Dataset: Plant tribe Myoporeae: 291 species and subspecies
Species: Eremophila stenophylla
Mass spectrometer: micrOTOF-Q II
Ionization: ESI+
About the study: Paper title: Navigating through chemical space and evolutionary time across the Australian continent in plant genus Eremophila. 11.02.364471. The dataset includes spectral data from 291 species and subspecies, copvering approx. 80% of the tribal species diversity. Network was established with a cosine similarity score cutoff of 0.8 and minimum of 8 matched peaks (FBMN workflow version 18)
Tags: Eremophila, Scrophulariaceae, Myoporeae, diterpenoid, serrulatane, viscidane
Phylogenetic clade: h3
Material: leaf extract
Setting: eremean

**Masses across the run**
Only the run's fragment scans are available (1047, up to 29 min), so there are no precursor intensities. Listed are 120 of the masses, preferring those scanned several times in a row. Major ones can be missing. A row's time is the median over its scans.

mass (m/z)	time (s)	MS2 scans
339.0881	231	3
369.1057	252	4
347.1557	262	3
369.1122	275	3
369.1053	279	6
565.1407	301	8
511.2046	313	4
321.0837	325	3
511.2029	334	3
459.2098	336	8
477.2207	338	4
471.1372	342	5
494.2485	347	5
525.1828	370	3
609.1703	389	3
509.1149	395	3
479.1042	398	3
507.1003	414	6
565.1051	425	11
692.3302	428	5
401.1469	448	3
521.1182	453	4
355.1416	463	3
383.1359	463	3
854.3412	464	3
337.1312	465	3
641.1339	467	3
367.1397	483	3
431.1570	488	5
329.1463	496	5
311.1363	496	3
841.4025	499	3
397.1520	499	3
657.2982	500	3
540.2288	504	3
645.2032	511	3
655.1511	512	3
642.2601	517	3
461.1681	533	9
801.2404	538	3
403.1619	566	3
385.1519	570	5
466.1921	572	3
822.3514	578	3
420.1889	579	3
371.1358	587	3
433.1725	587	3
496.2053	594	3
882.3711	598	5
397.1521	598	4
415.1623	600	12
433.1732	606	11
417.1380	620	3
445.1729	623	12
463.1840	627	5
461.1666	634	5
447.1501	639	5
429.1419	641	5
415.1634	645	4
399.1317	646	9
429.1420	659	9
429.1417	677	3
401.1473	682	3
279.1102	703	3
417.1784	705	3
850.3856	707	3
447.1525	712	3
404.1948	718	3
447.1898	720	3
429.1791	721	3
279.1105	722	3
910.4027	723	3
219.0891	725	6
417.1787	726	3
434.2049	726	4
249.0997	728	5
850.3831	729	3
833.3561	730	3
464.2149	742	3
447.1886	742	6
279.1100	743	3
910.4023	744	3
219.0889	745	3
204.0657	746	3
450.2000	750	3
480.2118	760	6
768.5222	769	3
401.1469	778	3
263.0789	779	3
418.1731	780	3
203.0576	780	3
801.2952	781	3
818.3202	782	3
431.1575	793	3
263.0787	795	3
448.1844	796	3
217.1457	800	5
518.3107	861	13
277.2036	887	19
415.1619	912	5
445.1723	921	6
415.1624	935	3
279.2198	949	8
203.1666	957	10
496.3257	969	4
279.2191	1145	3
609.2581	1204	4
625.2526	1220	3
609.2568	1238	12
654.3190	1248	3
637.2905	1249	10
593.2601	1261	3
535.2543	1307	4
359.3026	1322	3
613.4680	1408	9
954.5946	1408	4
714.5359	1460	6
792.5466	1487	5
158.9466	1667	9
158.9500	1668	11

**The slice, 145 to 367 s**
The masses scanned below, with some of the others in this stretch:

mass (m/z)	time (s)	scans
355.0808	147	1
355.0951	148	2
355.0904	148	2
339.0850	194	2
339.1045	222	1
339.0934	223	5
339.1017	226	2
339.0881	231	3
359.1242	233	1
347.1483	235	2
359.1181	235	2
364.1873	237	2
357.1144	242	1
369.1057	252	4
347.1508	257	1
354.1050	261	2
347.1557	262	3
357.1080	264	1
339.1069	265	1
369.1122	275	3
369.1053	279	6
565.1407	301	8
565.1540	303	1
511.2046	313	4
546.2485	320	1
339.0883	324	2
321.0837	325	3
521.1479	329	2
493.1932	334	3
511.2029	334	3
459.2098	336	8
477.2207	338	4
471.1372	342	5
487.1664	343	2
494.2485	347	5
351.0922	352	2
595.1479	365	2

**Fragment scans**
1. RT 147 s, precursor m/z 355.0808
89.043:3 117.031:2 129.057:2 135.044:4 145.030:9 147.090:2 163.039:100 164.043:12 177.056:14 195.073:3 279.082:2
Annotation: C17H16NaO7+; most likely C17H16O7 as [M+Na]+. No structure assigned. Estimated probability 0.71.
Possible structures for C17H16O7 [M+Na]+ (probability): 14% O=C(C=Cc1ccc(O)c(O)c1)OCC(O)c1ccc(O)c(O)c1 (in silico); 86% not listed
Annotated peaks: m/z 135.044 C8H7O2+; m/z 145.030 C9H5O2+; m/z 163.039 C9H7O3+ (loss of C8H9NaO4); m/z 177.056 C10H9O3+ (loss of C7H7NaO4)

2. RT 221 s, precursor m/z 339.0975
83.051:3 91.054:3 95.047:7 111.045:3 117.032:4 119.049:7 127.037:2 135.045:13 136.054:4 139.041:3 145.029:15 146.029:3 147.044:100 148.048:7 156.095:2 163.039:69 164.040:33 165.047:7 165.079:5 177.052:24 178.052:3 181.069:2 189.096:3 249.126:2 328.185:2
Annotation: C16H17O8+; most likely C16H16O8 as [M+H]+. No structure assigned. Estimated probability 0.70. Class: Cinnamic acids and derivatives. The selected precursor is its M+2 isotope peak.

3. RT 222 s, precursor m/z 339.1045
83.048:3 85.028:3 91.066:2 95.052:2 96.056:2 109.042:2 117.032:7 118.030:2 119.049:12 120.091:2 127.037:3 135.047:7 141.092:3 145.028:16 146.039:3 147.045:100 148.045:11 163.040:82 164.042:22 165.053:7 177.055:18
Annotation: Best ion formula, uncertain: C16H19O8+. This spectrum alone may not be enough to confirm it. Estimated probability 0.56.
Annotated peaks: m/z 117.032 C8H5O+; m/z 119.049 C8H7O+; m/z 145.028 C9H5O2+ (loss of C7H14O6); m/z 147.045 C9H7O2+ (loss of C7H12O6); m/z 163.040 C9H7O3+ (loss of C7H12O5); m/z 165.053 C9H9O3+ (loss of C7H10O5); m/z 177.055 C10H9O3+ (loss of C6H10O5)

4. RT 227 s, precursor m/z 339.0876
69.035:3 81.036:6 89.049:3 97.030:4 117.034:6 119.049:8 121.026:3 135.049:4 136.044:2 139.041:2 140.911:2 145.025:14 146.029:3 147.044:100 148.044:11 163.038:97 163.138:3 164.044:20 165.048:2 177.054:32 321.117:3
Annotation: Best ion formula, uncertain: C16H17O8+. The selected precursor is its M+2 isotope peak. Estimated probability 0.66.

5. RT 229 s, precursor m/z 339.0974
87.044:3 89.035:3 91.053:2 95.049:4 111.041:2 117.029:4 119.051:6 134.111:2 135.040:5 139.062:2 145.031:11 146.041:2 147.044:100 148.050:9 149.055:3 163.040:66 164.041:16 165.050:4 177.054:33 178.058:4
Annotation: Best ion formula, uncertain: C16H17O8+. The selected precursor is its M+2 isotope peak. Estimated probability 0.90.

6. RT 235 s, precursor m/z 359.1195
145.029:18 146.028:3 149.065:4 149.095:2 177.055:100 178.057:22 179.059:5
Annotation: C18H19N2O6+; most likely C18H18N2O6 as [M+H]+. No structure assigned. A better scan would help confirm this. Estimated probability 0.78.
Annotated peaks: m/z 145.029 C9H5O2+; m/z 177.055 C10H9O3+ (loss of C8H10N2O3)

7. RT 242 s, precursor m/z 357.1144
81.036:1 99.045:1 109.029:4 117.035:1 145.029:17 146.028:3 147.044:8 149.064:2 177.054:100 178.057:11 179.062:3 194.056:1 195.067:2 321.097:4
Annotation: C16H21O9+; most likely C16H20O9 as [M+H]+. No structure assigned. Estimated probability 0.98. Class: Cinnamic acids and derivatives.
Possible structures for C16H20O9 [M+H]+ (probability): 20% Feruloyl Hexoside, COc1cc(C=CC(=O)OC2OC(CO)C(O)C(O)C2O)ccc1O; 8% HY-N2723, COc1cc(C=CC(=O)OCC2OC(O)C(O)C(O)C2O)ccc1O; 72% not listed
Annotated peaks: m/z 145.029 C9H5O2+; m/z 147.044 C9H7O2+; m/z 177.054 C10H9O3+ (loss of C6H12O6)

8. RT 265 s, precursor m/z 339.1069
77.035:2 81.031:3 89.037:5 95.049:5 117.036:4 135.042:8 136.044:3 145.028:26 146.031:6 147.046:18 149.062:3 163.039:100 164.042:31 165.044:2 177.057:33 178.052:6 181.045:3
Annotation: Best ion formula, uncertain: C16H19O8+. This ion alone may not settle the call. Estimated probability 0.62.
Annotated peaks: m/z 89.037 C7H5+; m/z 95.049 C6H7O+; m/z 135.042 C8H7O2+; m/z 145.028 C9H5O2+ (loss of C7H14O6); m/z 163.039 C9H7O3+ (loss of C7H12O5)

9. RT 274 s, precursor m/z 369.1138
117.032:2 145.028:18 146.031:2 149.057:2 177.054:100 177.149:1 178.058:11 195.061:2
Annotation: [M+H]+ of C17H20O9; probably 4-Feruloylquinic acid, COc1cc(C=CC(=O)OC2C(O)CC(O)(C(=O)O)CC2O)ccc1O or a near isomer. Estimated probability 0.75.
Annotated peaks: m/z 145.028 C9H5O2+; m/z 177.054 C10H9O3+ (loss of C7H12O6)

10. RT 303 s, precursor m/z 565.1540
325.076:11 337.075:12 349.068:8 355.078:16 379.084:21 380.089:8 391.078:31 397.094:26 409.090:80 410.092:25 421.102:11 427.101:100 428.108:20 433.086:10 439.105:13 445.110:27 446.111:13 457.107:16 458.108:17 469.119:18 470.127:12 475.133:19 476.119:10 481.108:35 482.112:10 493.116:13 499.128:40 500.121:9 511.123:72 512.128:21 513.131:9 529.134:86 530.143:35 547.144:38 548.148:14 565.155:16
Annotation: [M+H]+ of C26H28O14: Isoschaftoside, O=c1cc(-c2ccc(O)cc2)oc2c(C3OC(CO)C(O)C(O)C3O)c(O)c(C3OCC(O)C(O)C3O)c(O)c12, or an isomer much like it. Estimated probability 0.93. Class: Flavonoids.
Possible structures for C26H28O14 [M+H]+ (probability): 27% Isoschaftoside, O=c1cc(-c2ccc(O)cc2)oc2c(C3OC(CO)C(O)C(O)C3O)c(O)c(C3OCC(O)C(O)C3O)c(O)c12; 25% Schaftoside, O=c1cc(-c2ccc(O)cc2)oc2c(C3OCC(O)C(O)C3O)c(O)c(C3OC(CO)C(O)C(O)C3O)c(O)c12; 48% not listed
Annotated peaks: m/z 325.076 C11H17O11+; m/z 337.075 C12H17O11+; m/z 355.078 C19H15O7+; m/z 379.084 C14H19O12+ (loss of C12H10O2); m/z 421.102 C16H21O13+ (loss of C10H8O); m/z 427.101 C22H19O9+ (loss of C4H10O5); m/z 445.110 C22H21O10+ (loss of C4H8O4); m/z 481.108 C25H21O10+; m/z 493.116 C26H21O10+; m/z 499.128 C25H23O11+; m/z 511.123 C26H23O11+ (loss of 3 H2O); m/z 529.134 C26H25O12+ (loss of 2 H2O); m/z 547.144 C26H27O13+ (loss of H2O); m/z 565.155 C26H29O14+ precursor

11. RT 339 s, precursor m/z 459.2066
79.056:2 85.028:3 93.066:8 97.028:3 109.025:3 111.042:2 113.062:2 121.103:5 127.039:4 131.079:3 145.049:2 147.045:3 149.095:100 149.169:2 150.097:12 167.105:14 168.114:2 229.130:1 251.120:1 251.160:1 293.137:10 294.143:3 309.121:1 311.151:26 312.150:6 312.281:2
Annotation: Best ion formula, uncertain: C21H32NO10+. The selected precursor is its M+1 isotope peak. Estimated probability 0.54.

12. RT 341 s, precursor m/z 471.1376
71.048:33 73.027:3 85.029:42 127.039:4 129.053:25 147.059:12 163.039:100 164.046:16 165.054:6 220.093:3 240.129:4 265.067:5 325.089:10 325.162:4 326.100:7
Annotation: Likely metal adduct ion. Estimated probability 0.58.

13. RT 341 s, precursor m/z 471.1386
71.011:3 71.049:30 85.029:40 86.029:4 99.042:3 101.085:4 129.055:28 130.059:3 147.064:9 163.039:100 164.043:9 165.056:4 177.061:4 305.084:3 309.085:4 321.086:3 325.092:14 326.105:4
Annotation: Likely metal adduct ion. Estimated probability 0.58.

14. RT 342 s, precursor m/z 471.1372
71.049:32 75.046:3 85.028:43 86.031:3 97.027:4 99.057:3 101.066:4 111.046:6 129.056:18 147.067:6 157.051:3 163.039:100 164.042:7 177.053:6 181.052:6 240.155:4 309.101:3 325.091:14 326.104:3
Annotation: Likely metal adduct ion. Estimated probability 0.58.

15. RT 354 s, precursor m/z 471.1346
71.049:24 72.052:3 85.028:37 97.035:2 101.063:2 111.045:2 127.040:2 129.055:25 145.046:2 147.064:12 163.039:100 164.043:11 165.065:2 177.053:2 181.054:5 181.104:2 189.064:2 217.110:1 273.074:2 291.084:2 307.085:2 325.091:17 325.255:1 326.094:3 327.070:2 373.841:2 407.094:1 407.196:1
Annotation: Likely metal adduct ion. Estimated probability 0.58.

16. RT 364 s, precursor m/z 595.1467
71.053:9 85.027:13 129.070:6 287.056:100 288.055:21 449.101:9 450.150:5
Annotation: C30H27O13+; most likely C30H26O13 as [M+H]+. No structure assigned. Estimated probability 0.71. Class: Flavonoids.
Possible structures for C30H26O13 [M+H]+ (probability): 10% Tiliroside, O=C(C=Cc1ccc(O)cc1)OCC1OC(Oc2c(-c3ccc(O)cc3)oc3cc(O)cc(O)c3c2=O)C(O)C(O)C1O; 5% buddlenoid A, O=C(C=Cc1ccc(O)cc1)OCC1OC(Oc2cc(O)c3c(=O)c(O)c(-c4ccc(O)cc4)oc3c2)C(O)C(O)C1O; 4% O=C(C=Cc1ccc(O)cc1)OCC1OC(Oc2cc3c(O)cc(=O)cc-3oc2-c2ccc(O)c(O)c2)C(O)C(O)C1O; 3% 7-O-(4-Hydroxycinnamoyl) astragalin, O=C(C=Cc1ccc(O)cc1)Oc1cc(O)c2c(=O)c(OC3OC(CO)C(O)C(O)C3O)c(-c3ccc(O)cc3)oc2c1; 78% not listed
Annotated peaks: m/z 85.027 C4H5O2+; m/z 129.070 C10H9+; m/z 287.056 C15H11O6+; m/z 449.101 C28H17O6+

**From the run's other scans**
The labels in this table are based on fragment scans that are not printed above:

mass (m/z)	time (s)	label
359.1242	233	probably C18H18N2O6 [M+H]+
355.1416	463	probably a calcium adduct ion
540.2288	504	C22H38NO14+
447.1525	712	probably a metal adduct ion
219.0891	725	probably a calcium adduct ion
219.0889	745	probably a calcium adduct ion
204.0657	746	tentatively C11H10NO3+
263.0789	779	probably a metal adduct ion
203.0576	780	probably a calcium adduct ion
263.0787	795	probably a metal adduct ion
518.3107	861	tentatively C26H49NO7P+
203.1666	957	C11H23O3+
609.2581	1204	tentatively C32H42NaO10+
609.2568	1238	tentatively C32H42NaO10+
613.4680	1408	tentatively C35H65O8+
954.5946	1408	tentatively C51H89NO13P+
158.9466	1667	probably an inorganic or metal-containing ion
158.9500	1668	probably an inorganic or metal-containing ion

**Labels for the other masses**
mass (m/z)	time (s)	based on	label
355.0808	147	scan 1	probably C17H16O7 [M+Na]+
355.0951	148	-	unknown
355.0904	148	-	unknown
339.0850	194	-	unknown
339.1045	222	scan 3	tentatively C16H19O8+
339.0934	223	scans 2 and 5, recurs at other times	perhaps an isotope peak of C16H17O8+ (perhaps background, or a peak's tail)
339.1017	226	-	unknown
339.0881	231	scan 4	perhaps an isotope peak of C16H17O8+
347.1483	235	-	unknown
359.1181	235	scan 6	probably C18H18N2O6 [M+H]+
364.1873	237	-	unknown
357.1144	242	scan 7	probably C16H20O9 [M+H]+
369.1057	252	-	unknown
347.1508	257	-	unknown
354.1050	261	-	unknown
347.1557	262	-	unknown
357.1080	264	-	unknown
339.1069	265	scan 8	tentatively C16H19O8+
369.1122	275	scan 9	likely 4-Feruloylquinic acid or an isomer, C17H20O9 [M+H]+
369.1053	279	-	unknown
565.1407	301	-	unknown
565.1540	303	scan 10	Isoschaftoside or an isomer, C26H28O14 [M+H]+
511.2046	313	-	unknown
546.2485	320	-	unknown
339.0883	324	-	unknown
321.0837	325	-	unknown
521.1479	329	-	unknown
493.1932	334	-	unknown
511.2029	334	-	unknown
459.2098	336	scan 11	perhaps an isotope peak of C21H32NO10+
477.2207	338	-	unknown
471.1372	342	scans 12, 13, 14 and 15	probably a metal adduct ion
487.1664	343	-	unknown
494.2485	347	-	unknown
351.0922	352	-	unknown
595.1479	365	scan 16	probably C30H26O13 [M+H]+
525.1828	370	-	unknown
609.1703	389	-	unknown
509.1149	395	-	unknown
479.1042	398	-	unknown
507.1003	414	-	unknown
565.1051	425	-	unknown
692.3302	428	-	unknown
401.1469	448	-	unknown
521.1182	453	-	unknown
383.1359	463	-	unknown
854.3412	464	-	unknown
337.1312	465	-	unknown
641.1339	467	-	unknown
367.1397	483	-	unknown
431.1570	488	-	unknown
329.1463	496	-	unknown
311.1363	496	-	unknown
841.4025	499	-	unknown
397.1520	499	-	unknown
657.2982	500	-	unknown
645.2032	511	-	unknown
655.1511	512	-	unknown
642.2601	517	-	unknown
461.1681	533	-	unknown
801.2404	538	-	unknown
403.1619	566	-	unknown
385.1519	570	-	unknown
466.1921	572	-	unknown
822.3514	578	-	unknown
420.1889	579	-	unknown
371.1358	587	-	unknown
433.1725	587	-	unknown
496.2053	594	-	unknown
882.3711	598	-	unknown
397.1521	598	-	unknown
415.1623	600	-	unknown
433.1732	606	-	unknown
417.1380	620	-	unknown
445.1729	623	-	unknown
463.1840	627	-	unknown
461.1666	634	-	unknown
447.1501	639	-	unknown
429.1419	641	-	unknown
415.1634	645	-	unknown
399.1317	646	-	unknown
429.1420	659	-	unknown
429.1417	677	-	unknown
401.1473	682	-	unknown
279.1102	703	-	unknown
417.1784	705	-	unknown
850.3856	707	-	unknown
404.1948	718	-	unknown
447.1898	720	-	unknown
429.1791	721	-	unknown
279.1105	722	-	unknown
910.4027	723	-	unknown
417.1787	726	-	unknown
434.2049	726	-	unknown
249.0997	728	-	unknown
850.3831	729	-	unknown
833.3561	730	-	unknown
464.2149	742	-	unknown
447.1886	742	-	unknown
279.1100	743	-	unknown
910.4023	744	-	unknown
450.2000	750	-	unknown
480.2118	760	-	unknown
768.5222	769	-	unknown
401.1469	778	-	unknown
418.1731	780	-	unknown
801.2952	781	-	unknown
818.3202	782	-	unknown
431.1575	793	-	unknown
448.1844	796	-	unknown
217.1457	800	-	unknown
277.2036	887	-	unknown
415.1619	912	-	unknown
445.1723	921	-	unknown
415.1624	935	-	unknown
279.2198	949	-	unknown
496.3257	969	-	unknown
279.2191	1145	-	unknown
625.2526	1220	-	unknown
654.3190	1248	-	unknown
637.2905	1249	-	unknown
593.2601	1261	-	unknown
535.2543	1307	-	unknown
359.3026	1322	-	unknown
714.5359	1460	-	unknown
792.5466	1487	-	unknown